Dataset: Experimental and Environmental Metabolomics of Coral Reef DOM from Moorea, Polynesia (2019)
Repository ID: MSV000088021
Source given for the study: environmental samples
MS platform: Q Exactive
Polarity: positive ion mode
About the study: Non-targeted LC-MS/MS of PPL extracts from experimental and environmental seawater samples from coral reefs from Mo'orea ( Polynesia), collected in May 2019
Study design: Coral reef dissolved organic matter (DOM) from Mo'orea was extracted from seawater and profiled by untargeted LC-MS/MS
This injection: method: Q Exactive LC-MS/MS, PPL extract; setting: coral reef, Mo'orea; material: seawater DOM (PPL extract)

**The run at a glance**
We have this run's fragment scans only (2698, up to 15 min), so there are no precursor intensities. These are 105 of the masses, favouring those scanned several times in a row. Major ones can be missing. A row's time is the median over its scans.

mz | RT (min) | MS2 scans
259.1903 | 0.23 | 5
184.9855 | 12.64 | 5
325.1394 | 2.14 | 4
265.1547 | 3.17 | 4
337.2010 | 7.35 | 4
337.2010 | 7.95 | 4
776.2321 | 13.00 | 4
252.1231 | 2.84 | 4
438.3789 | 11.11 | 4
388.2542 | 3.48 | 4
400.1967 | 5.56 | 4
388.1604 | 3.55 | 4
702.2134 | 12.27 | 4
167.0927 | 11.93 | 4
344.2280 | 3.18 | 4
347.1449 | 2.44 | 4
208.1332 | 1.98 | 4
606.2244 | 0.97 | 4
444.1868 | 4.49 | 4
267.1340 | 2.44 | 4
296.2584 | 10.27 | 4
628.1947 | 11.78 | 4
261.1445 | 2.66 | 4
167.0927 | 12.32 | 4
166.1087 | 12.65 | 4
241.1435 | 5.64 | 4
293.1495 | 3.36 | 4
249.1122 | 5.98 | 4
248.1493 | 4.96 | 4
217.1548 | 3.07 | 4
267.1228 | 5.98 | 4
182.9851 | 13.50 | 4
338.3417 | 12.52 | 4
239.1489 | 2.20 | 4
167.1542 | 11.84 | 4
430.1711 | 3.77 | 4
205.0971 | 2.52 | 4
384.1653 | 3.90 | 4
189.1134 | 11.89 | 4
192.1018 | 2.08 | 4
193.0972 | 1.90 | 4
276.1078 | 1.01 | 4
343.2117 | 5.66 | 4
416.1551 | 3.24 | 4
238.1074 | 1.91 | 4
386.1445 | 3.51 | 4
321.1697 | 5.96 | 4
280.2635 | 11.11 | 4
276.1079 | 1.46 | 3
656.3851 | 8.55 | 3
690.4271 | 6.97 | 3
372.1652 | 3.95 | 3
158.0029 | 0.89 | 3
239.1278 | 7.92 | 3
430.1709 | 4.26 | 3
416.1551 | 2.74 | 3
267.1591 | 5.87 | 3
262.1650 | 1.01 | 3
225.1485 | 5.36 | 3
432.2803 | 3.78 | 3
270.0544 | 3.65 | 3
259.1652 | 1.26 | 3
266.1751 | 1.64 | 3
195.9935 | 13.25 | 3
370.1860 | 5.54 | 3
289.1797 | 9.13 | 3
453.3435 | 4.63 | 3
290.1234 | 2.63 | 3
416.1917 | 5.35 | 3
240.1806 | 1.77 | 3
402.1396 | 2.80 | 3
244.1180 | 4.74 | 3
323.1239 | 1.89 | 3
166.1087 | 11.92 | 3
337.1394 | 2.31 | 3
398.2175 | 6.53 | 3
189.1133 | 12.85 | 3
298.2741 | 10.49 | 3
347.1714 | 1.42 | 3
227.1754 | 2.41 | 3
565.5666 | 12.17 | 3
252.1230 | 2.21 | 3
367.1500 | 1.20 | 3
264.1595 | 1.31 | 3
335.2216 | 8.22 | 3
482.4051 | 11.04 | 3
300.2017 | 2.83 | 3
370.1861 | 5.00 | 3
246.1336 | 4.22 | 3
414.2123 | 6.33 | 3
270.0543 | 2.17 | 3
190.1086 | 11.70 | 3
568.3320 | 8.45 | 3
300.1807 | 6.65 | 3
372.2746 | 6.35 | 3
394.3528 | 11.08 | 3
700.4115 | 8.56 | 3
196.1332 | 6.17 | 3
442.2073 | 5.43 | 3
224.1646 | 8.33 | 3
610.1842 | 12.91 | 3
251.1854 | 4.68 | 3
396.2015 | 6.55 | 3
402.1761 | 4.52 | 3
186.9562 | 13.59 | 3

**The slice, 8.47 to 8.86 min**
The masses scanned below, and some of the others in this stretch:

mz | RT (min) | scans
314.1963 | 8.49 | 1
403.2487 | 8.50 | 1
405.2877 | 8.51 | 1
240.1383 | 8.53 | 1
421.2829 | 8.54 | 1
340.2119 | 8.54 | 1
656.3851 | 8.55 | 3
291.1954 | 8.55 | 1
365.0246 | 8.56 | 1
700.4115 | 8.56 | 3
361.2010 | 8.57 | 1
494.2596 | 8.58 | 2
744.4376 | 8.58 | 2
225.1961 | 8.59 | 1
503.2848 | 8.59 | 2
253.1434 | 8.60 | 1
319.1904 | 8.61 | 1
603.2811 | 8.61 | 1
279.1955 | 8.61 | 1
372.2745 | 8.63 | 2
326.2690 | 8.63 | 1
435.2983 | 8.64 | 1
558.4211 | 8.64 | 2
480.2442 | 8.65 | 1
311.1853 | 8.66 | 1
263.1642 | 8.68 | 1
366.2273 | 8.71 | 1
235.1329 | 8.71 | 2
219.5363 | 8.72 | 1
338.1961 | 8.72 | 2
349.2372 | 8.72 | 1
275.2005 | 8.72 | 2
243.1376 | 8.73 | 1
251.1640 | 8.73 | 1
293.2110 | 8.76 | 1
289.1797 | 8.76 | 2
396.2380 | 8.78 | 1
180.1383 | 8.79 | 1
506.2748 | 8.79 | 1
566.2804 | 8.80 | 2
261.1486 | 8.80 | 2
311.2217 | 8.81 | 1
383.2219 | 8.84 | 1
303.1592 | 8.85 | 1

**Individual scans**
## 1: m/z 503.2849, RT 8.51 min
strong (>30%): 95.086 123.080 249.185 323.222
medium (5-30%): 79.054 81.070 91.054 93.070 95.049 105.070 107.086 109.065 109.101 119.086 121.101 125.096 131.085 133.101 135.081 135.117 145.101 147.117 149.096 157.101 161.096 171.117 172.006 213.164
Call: Ion C25H43O10+, likely [M+H]+ of C25H42O10; structure open.
Peak assignments:
- 323.222 C19H31O4+
- 249.185 C16H25O2+
- 213.164 C16H21+
- 171.117 C13H15+
- 161.096 C11H13O+
- 157.101 C12H13+
- 149.096 C10H13O+
- 147.117 C11H15+
- 145.101 C11H13+
- 135.117 C10H15+
- 135.081 C9H11O+
- 133.101 C10H13+
- 131.085 C10H11+
- 125.096 C8H13O+
- 123.080 C8H11O+
- 119.086 C9H11+
- 109.101 C8H13+
- 109.065 C7H9O+
- 107.086 C8H11+
- 105.070 C8H9+
- 95.086 C7H11+
- 95.049 C6H7O+
- 93.070 C7H9+
- 91.054 C7H7+
- 81.070 C6H9+
- 79.054 C6H7+

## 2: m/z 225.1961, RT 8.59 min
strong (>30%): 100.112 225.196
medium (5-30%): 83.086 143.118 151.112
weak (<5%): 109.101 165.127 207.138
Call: Likely Dicyclohexylurea, O=C(NC1CCCCC1)NC1CCCCC1 (C13H24N2O, [M+H]+). Class: Organic carbonic acids and derivatives.
Ranked candidates for C13H24N2O [M+H]+:
- Dicyclohexylurea, O=C(NC1CCCCC1)NC1CCCCC1 0.71
- something else 0.29
Peak assignments:
- 225.196 C13H25N2O+ precursor
- 165.127 C11H17O+
- 151.112 C10H15O+
- 143.118 C7H15N2O+ (*NC(=O)NC1CCCCC1)
- 109.101 C8H13+
- 100.112 C6H14N+ (*NC1CCCCC1)
- 83.086 C6H11+ (*C1CCCCC1)

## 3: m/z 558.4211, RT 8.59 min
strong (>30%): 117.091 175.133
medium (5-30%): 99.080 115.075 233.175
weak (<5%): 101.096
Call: Tentatively PPG (9), CC(O)COC(C)COC(C)COC(C)COC(C)COC(C)COC(C)COC(C)COC(C)CO (C27H56O10, [M+NH4]+). Class: Organooxygen compounds.
Ranked candidates for C27H56O10 [M+NH4]+:
- PPG (9), CC(O)COC(C)COC(C)COC(C)COC(C)COC(C)COC(C)COC(C)COC(C)CO 0.66
- something else 0.34
Peak assignments:
- 233.175 C12H25O4+
- 175.133 C9H19O3+
- 117.091 C6H13O2+
- 115.075 C6H11O2+
- 101.096 C6H13O+
- 99.080 C6H11O+

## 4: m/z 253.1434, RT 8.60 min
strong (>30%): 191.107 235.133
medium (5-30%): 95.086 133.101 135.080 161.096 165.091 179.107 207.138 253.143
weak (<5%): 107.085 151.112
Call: Ion C14H21O4+, likely [M+H]+ of C14H20O4; structure open.
Ranked candidates for C14H20O4 [M+H]+:
- 5-(2,3-dimethoxy-4-methylphenyl)pentanoic acid, COc1c(C)ccc(CCCCC(=O)O)c1OC 0.07
- 5-(2,5-dimethoxy-4-methylphenyl)pentanoic acid, COc1cc(CCCCC(=O)O)c(OC)cc1C 0.03
- 5-(3,5-dimethoxy-4-methylphenyl)pentanoic acid, COc1cc(CCCCC(=O)O)cc(OC)c1C 0.03
- something else 0.87
Peak assignments:
- 253.143 C14H21O4+ precursor
- 235.133 C14H19O3+
- 207.138 C13H19O2+
- 191.107 C12H15O2+
- 179.107 C11H15O2+
- 165.091 C10H13O2+
- 161.096 C11H13O+
- 151.112 C10H15O+
- 135.080 C9H11O+
- 133.101 C10H13+
- 107.085 C8H11+
- 95.086 C7H11+

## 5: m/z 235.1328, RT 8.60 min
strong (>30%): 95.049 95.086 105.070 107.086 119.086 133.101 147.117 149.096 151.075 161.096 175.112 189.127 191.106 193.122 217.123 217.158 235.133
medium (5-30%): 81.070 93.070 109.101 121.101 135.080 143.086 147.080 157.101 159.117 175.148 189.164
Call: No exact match. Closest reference: Dihydroartemisinin, CC1CCC2C(C)C(O)OC3OC4(C)CCC1C32OO4 ([M+H-2H2O]+ 249.1485), shifted by -14.0157 (-CH2). 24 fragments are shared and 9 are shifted. That gives C14H19O3+. Treat the relationship as a lead only.
Peak assignments:
- 235.133 C14H19O3+ precursor
- 217.123 C14H17O2+
- 191.106 C12H15O2+
- 189.127 C13H17O+
- 175.112 C12H15O+
- 161.096 C11H13O+
- 157.101 C12H13+
- 151.075 C9H11O2+
- 149.096 C10H13O+
- 147.117 C11H15+
- 147.080 C10H11O+
- 143.086 C11H11+
- 135.080 C9H11O+
- 133.101 C10H13+
- 119.086 C9H11+
- 107.086 C8H11+
- 105.070 C8H9+
- 95.086 C7H11+
- 95.049 C6H7O+
- 93.070 C7H9+
- 81.070 C6H9+

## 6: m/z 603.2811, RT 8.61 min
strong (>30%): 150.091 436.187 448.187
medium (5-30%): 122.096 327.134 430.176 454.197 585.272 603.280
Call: Ion C33H39N4O7+, likely [M+H]+ of C33H38N4O7; structure open. Class: Tetrapyrroles and derivatives.
Ranked candidates for C33H38N4O7 [M+H]+:
- CCc1c(Cc2[nH]c3c(c2C)C(=O)CC3=C2N=C(C=C3NC(=O)C(C(O)CO)=C3C)C(C)C2CCC(=O)O)[nH]c(C=O)c1C (in silico) 0.15
- something else 0.85
Peak assignments:
- 603.280 C33H39N4O7+ precursor
- 585.272 C33H37N4O6+
- 454.197 C24H28N3O6+
- 448.187 C25H26N3O5+
- 436.187 C24H26N3O5+
- 430.176 C25H24N3O4+
- 327.134 C18H19N2O4+
- 150.091 C9H12NO+
- 122.096 C8H12N+

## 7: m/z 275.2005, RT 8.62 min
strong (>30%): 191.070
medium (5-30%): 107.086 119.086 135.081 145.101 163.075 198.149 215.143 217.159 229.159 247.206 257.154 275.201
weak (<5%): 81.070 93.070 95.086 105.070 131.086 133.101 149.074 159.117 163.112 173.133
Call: Best ion formula, uncertain: C18H27O2+. Much of the strong signal is not assigned to this ion.

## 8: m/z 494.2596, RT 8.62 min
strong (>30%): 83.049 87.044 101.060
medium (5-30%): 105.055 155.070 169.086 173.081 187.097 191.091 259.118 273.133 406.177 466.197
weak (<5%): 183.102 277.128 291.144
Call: Ion C22H40NO11+, likely [M+NH4]+ of C22H36O11; structure open. Class: Carboxylic acids and derivatives.
Peak assignments:
- 291.144 C13H23O7+
- 277.128 C12H21O7+
- 273.133 C13H21O6+
- 259.118 C12H19O6+
- 191.091 C8H15O5+
- 187.097 C9H15O4+
- 183.102 C10H15O3+
- 173.081 C8H13O4+
- 169.086 C9H13O3+
- 155.070 C8H11O3+
- 105.055 C4H9O3+
- 101.060 C5H9O2+
- 87.044 C4H7O2+
- 83.049 C5H7O+

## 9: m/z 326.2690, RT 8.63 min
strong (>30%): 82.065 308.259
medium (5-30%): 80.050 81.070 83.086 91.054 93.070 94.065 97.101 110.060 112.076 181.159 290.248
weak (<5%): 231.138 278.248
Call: The ion is C19H36NO3+.
Peak assignments:
- 308.259 C19H34NO2+
- 290.248 C19H32NO+
- 278.248 C18H32NO+
- 181.159 C12H21O+
- 112.076 C6H10NO+
- 110.060 C6H8NO+
- 97.101 C7H13+
- 94.065 C6H8N+
- 93.070 C7H9+
- 91.054 C7H7+
- 83.086 C6H11+
- 82.065 C5H8N+
- 81.070 C6H9+
- 80.050 C5H6N+

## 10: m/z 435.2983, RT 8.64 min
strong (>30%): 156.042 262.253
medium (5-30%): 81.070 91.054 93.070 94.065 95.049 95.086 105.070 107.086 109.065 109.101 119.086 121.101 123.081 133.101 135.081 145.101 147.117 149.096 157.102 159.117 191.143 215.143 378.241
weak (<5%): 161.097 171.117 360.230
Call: Best ion formula, uncertain: C26H40N2NaO2+. This ion alone may not settle the call.
Peak assignments:
- 378.241 C23H33NNaO2+
- 360.230 C23H31NNaO+
- 262.253 C18H32N+
- 215.143 C15H19O+
- 191.143 C13H19O+
- 171.117 C13H15+
- 161.097 C11H13O+
- 159.117 C12H15+
- 157.102 C12H13+
- 156.042 C8H7NNaO+
- 149.096 C10H13O+
- 147.117 C11H15+
- 145.101 C11H13+
- 135.081 C9H11O+
- 133.101 C10H13+
- 123.081 C8H11O+
- 119.086 C9H11+
- 109.101 C8H13+
- 109.065 C7H9O+
- 107.086 C8H11+
- 105.070 C8H9+
- 95.086 C7H11+
- 95.049 C6H7O+
- 94.065 C6H8N+
- 93.070 C7H9+
- 91.054 C7H7+
- 81.070 C6H9+

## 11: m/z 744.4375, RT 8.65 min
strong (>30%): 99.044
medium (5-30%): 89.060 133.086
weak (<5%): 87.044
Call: Ion C34H66NO16+, likely [M+NH4]+ of C34H62O16; structure open.
Peak assignments:
- 133.086 C6H13O3+
- 99.044 C5H7O2+
- 89.060 C4H9O2+
- 87.044 C4H7O2+

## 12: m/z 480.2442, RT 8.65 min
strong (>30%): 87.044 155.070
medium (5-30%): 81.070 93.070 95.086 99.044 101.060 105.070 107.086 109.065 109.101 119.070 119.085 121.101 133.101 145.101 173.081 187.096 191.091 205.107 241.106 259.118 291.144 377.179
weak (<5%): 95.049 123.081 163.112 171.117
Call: Ion C21H38NO11+, likely [M+NH4]+ of C21H34O11; structure open.
Peak assignments:
- 291.144 C13H23O7+
- 259.118 C12H19O6+
- 205.107 C9H17O5+
- 191.091 C8H15O5+
- 187.096 C9H15O4+
- 173.081 C8H13O4+
- 171.117 C13H15+
- 163.112 C11H15O+
- 155.070 C8H11O3+
- 145.101 C11H13+
- 133.101 C10H13+
- 123.081 C8H11O+
- 119.085 C9H11+
- 119.070 C5H11O3+
- 109.101 C8H13+
- 109.065 C7H9O+
- 107.086 C8H11+
- 105.070 C8H9+
- 101.060 C5H9O2+
- 99.044 C5H7O2+
- 95.086 C7H11+
- 95.049 C6H7O+
- 93.070 C7H9+
- 87.044 C4H7O2+
- 81.070 C6H9+

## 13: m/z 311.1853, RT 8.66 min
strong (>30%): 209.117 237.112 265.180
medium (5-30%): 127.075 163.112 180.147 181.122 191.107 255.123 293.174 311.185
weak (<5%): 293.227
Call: The ion is C17H27O5+.
Peak assignments:
- 311.185 C17H27O5+ precursor
- 265.180 C16H25O3+
- 255.123 C13H19O5+
- 237.112 C13H17O4+
- 209.117 C12H17O3+
- 191.107 C12H15O2+
- 181.122 C11H17O2+
- 163.112 C11H15O+
- 127.075 C7H11O2+

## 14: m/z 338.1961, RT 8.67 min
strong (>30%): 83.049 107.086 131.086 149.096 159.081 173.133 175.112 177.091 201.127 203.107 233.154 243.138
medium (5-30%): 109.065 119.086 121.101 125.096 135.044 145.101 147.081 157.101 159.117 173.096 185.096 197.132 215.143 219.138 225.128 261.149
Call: The ion is C18H28NO5+.
Peak assignments:
- 261.149 C16H21O3+
- 243.138 C16H19O2+
- 233.154 C15H21O2+
- 225.128 C16H17O+
- 219.138 C14H19O2+
- 215.143 C15H19O+
- 203.107 C13H15O2+
- 201.127 C14H17O+
- 197.132 C15H17+
- 185.096 C13H13O+
- 177.091 C11H13O2+
- 175.112 C12H15O+
- 173.133 C13H17+
- 173.096 C12H13O+
- 159.117 C12H15+
- 159.081 C11H11O+
- 157.101 C12H13+
- 149.096 C10H13O+
- 147.081 C10H11O+
- 145.101 C11H13+
- 135.044 C8H7O2+
- 131.086 C10H11+
- 125.096 C8H13O+
- 119.086 C9H11+
- 109.065 C7H9O+
- 107.086 C8H11+
- 83.049 C5H7O+

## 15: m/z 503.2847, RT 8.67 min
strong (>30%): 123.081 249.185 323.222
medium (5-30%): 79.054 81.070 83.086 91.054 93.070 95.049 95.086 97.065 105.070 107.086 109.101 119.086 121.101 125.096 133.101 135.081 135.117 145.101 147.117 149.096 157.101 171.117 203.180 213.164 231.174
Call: Ion C25H43O10+, likely [M+H]+ of C25H42O10; structure open.
Peak assignments:
- 323.222 C19H31O4+
- 249.185 C16H25O2+
- 231.174 C16H23O+
- 213.164 C16H21+
- 203.180 C15H23+
- 171.117 C13H15+
- 157.101 C12H13+
- 149.096 C10H13O+
- 147.117 C11H15+
- 145.101 C11H13+
- 135.117 C10H15+
- 135.081 C9H11O+
- 133.101 C10H13+
- 125.096 C8H13O+
- 123.081 C8H11O+
- 119.086 C9H11+
- 109.101 C8H13+
- 107.086 C8H11+
- 105.070 C8H9+
- 97.065 C6H9O+
- 95.086 C7H11+
- 95.049 C6H7O+
- 93.070 C7H9+
- 91.054 C7H7+
- 83.086 C6H11+
- 81.070 C6H9+
- 79.054 C6H7+

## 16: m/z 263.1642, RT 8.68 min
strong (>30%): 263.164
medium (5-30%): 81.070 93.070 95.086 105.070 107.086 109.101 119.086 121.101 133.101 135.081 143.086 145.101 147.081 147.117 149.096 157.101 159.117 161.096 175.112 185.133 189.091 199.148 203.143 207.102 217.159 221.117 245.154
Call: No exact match. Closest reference: artemisinin, CC1CCC2C(C)C(=O)OC3OC4(C)CCC1C32OO4 ([M+H-H2O]+ 265.1434), shifted by -1.9793 (+CH2 -O). 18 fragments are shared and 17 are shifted. Ion formula C16H23O3+. Treat the relationship as a lead only.
Peak assignments:
- 263.164 C16H23O3+ precursor
- 245.154 C16H21O2+
- 217.159 C15H21O+
- 207.102 C12H15O3+
- 203.143 C14H19O+
- 199.148 C15H19+
- 189.091 C12H13O2+
- 185.133 C14H17+
- 175.112 C12H15O+
- 161.096 C11H13O+
- 159.117 C12H15+
- 157.101 C12H13+
- 149.096 C10H13O+
- 147.117 C11H15+
- 147.081 C10H11O+
- 145.101 C11H13+
- 143.086 C11H11+
- 135.081 C9H11O+
- 133.101 C10H13+
- 119.086 C9H11+
- 107.086 C8H11+
- 105.070 C8H9+
- 95.086 C7H11+
- 93.070 C7H9+
- 81.070 C6H9+

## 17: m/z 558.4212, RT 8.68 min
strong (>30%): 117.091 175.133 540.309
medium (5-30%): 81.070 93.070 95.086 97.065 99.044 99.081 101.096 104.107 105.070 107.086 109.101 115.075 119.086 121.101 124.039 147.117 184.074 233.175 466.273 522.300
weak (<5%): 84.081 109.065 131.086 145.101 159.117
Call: [M+NH4]+ of C27H56O10; probably PPG (9), CC(O)COC(C)COC(C)COC(C)COC(C)COC(C)COC(C)COC(C)COC(C)CO or a near isomer. Class: Organooxygen compounds.
Ranked candidates for C27H56O10 [M+NH4]+:
- PPG (9), CC(O)COC(C)COC(C)COC(C)COC(C)COC(C)COC(C)COC(C)COC(C)CO 0.37
- something else 0.63
Peak assignments:
- 233.175 C12H25O4+
- 175.133 C9H19O3+
- 159.117 C12H15+
- 147.117 C11H15+
- 145.101 C11H13+
- 131.086 C10H11+
- 119.086 C9H11+
- 117.091 C6H13O2+
- 115.075 C6H11O2+
- 109.101 C8H13+
- 109.065 C7H9O+
- 107.086 C8H11+
- 105.070 C8H9+
- 101.096 C6H13O+
- 99.081 C6H11O+
- 99.044 C5H7O2+
- 97.065 C6H9O+
- 95.086 C7H11+
- 93.070 C7H9+
- 81.070 C6H9+

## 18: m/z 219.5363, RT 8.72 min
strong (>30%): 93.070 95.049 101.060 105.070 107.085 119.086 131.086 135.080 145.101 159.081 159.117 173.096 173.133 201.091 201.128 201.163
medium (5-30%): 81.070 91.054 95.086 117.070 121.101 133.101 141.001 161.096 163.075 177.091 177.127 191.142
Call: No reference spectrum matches. No formula scored well.

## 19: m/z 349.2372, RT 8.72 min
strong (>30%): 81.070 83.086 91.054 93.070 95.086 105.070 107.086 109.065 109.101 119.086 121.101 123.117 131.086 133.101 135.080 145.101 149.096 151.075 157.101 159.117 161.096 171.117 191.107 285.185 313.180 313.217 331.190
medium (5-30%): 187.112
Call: Ion C21H33O4+, likely [M+H]+ of C21H32O4; structure open.
Ranked candidates for C21H32O4 [M+H]+:
- Alfadolone, CC12CC(=O)C3C(CCC4CC(O)CCC43C)C1CCC2C(=O)CO 0.12
- CC(=O)C1(O)CCC2C3CCC4CC(O)CCC4(C)C3C(=O)CC21C 0.04
- something else 0.84
Peak assignments:
- 313.217 C21H29O2+
- 285.185 C19H25O2+
- 191.107 C12H15O2+
- 187.112 C13H15O+
- 171.117 C13H15+
- 161.096 C11H13O+
- 159.117 C12H15+
- 157.101 C12H13+
- 151.075 C9H11O2+
- 149.096 C10H13O+
- 145.101 C11H13+
- 135.080 C9H11O+
- 133.101 C10H13+
- 131.086 C10H11+
- 123.117 C9H15+
- 119.086 C9H11+
- 109.101 C8H13+
- 109.065 C7H9O+
- 107.086 C8H11+
- 105.070 C8H9+
- 95.086 C7H11+
- 93.070 C7H9+
- 91.054 C7H7+
- 83.086 C6H11+
- 81.070 C6H9+

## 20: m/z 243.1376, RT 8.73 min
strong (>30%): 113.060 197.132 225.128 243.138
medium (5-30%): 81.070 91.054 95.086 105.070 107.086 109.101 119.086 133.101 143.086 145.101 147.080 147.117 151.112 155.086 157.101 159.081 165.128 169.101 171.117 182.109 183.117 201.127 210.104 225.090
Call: The ion is C16H19O2+.
Peak assignments:
- 243.138 C16H19O2+ precursor
- 225.128 C16H17O+
- 210.104 C15H14O+•
- 201.127 C14H17O+
- 197.132 C15H17+
- 183.117 C14H15+
- 182.109 C14H14+•
- 171.117 C13H15+
- 169.101 C13H13+
- 159.081 C11H11O+
- 157.101 C12H13+
- 155.086 C12H11+
- 151.112 C10H15O+
- 147.117 C11H15+
- 147.080 C10H11O+
- 145.101 C11H13+
- 143.086 C11H11+
- 133.101 C10H13+
- 119.086 C9H11+
- 113.060 C6H9O2+
- 109.101 C8H13+
- 107.086 C8H11+
- 105.070 C8H9+
- 95.086 C7H11+
- 91.054 C7H7+
- 81.070 C6H9+

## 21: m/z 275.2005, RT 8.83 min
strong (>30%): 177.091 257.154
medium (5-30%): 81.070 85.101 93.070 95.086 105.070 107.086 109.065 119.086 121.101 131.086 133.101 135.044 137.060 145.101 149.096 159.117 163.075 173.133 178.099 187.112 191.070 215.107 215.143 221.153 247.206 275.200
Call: The ion is C18H27O2+.
Ranked candidates for C18H26O2 [M+H]+:
- Nandrolone, CC12CCC3C4CCC(=O)C=C4CCC3C1CCC2O 0.14
- something else 0.86
Peak assignments:
- 275.200 C18H27O2+ precursor
- 247.206 C17H27O+
- 221.153 C14H21O2+
- 215.143 C15H19O+
- 187.112 C13H15O+
- 178.099 C11H14O2+•
- 177.091 C11H13O2+
- 173.133 C13H17+
- 163.075 C10H11O2+
- 159.117 C12H15+
- 149.096 C10H13O+
- 145.101 C11H13+
- 137.060 C8H9O2+
- 135.044 C8H7O2+
- 133.101 C10H13+
- 131.086 C10H11+
- 119.086 C9H11+
- 109.065 C7H9O+
- 107.086 C8H11+
- 105.070 C8H9+
- 95.086 C7H11+
- 93.070 C7H9+
- 85.101 C6H13+
- 81.070 C6H9+

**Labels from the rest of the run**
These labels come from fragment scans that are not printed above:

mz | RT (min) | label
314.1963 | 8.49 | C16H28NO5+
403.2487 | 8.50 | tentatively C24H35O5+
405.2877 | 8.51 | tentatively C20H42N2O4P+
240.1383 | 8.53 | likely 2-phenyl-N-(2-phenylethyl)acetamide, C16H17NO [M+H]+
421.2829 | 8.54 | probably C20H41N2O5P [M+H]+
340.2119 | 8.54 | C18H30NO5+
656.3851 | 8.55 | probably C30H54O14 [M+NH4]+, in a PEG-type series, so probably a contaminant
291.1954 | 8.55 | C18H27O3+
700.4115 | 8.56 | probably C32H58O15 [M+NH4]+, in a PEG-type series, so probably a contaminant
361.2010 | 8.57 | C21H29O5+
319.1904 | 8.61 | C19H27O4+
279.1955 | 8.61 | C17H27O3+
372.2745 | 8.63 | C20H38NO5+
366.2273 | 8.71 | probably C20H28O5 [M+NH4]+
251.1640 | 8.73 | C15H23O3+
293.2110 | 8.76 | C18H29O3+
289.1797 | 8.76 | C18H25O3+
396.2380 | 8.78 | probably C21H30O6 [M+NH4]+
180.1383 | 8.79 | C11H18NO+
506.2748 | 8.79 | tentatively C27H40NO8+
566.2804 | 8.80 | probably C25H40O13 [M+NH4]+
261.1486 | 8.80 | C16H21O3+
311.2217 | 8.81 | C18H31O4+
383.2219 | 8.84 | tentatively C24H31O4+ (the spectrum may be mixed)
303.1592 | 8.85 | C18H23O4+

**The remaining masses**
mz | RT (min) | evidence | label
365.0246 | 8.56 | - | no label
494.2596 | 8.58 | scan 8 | probably C22H36O11 [M+NH4]+
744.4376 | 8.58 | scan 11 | probably C34H62O16 [M+NH4]+, in a PEG-type series, so probably a contaminant
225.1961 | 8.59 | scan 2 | likely Dicyclohexylurea, C13H24N2O [M+H]+, usually a lab contaminant
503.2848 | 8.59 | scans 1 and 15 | probably C25H42O10 [M+H]+
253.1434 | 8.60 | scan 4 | probably C14H20O4 [M+H]+
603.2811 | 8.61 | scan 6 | probably C33H38N4O7 [M+H]+
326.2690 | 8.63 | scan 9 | C19H36NO3+
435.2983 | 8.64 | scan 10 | tentatively C26H40N2NaO2+
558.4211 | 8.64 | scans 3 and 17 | likely PPG (9) or an isomer, C27H56O10 [M+NH4]+, usually a lab contaminant
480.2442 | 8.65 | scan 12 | probably C21H34O11 [M+NH4]+
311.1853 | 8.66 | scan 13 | C17H27O5+
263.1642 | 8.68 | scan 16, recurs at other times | C16H23O3+ (perhaps background, or a peak's tail)
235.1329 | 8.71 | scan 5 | C14H19O3+
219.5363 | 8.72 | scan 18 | no label
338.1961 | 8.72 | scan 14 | C18H28NO5+
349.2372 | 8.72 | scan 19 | probably C21H32O4 [M+H]+
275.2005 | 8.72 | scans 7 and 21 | tentatively C18H27O2+ (the spectrum may be mixed)
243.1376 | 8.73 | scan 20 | C16H19O2+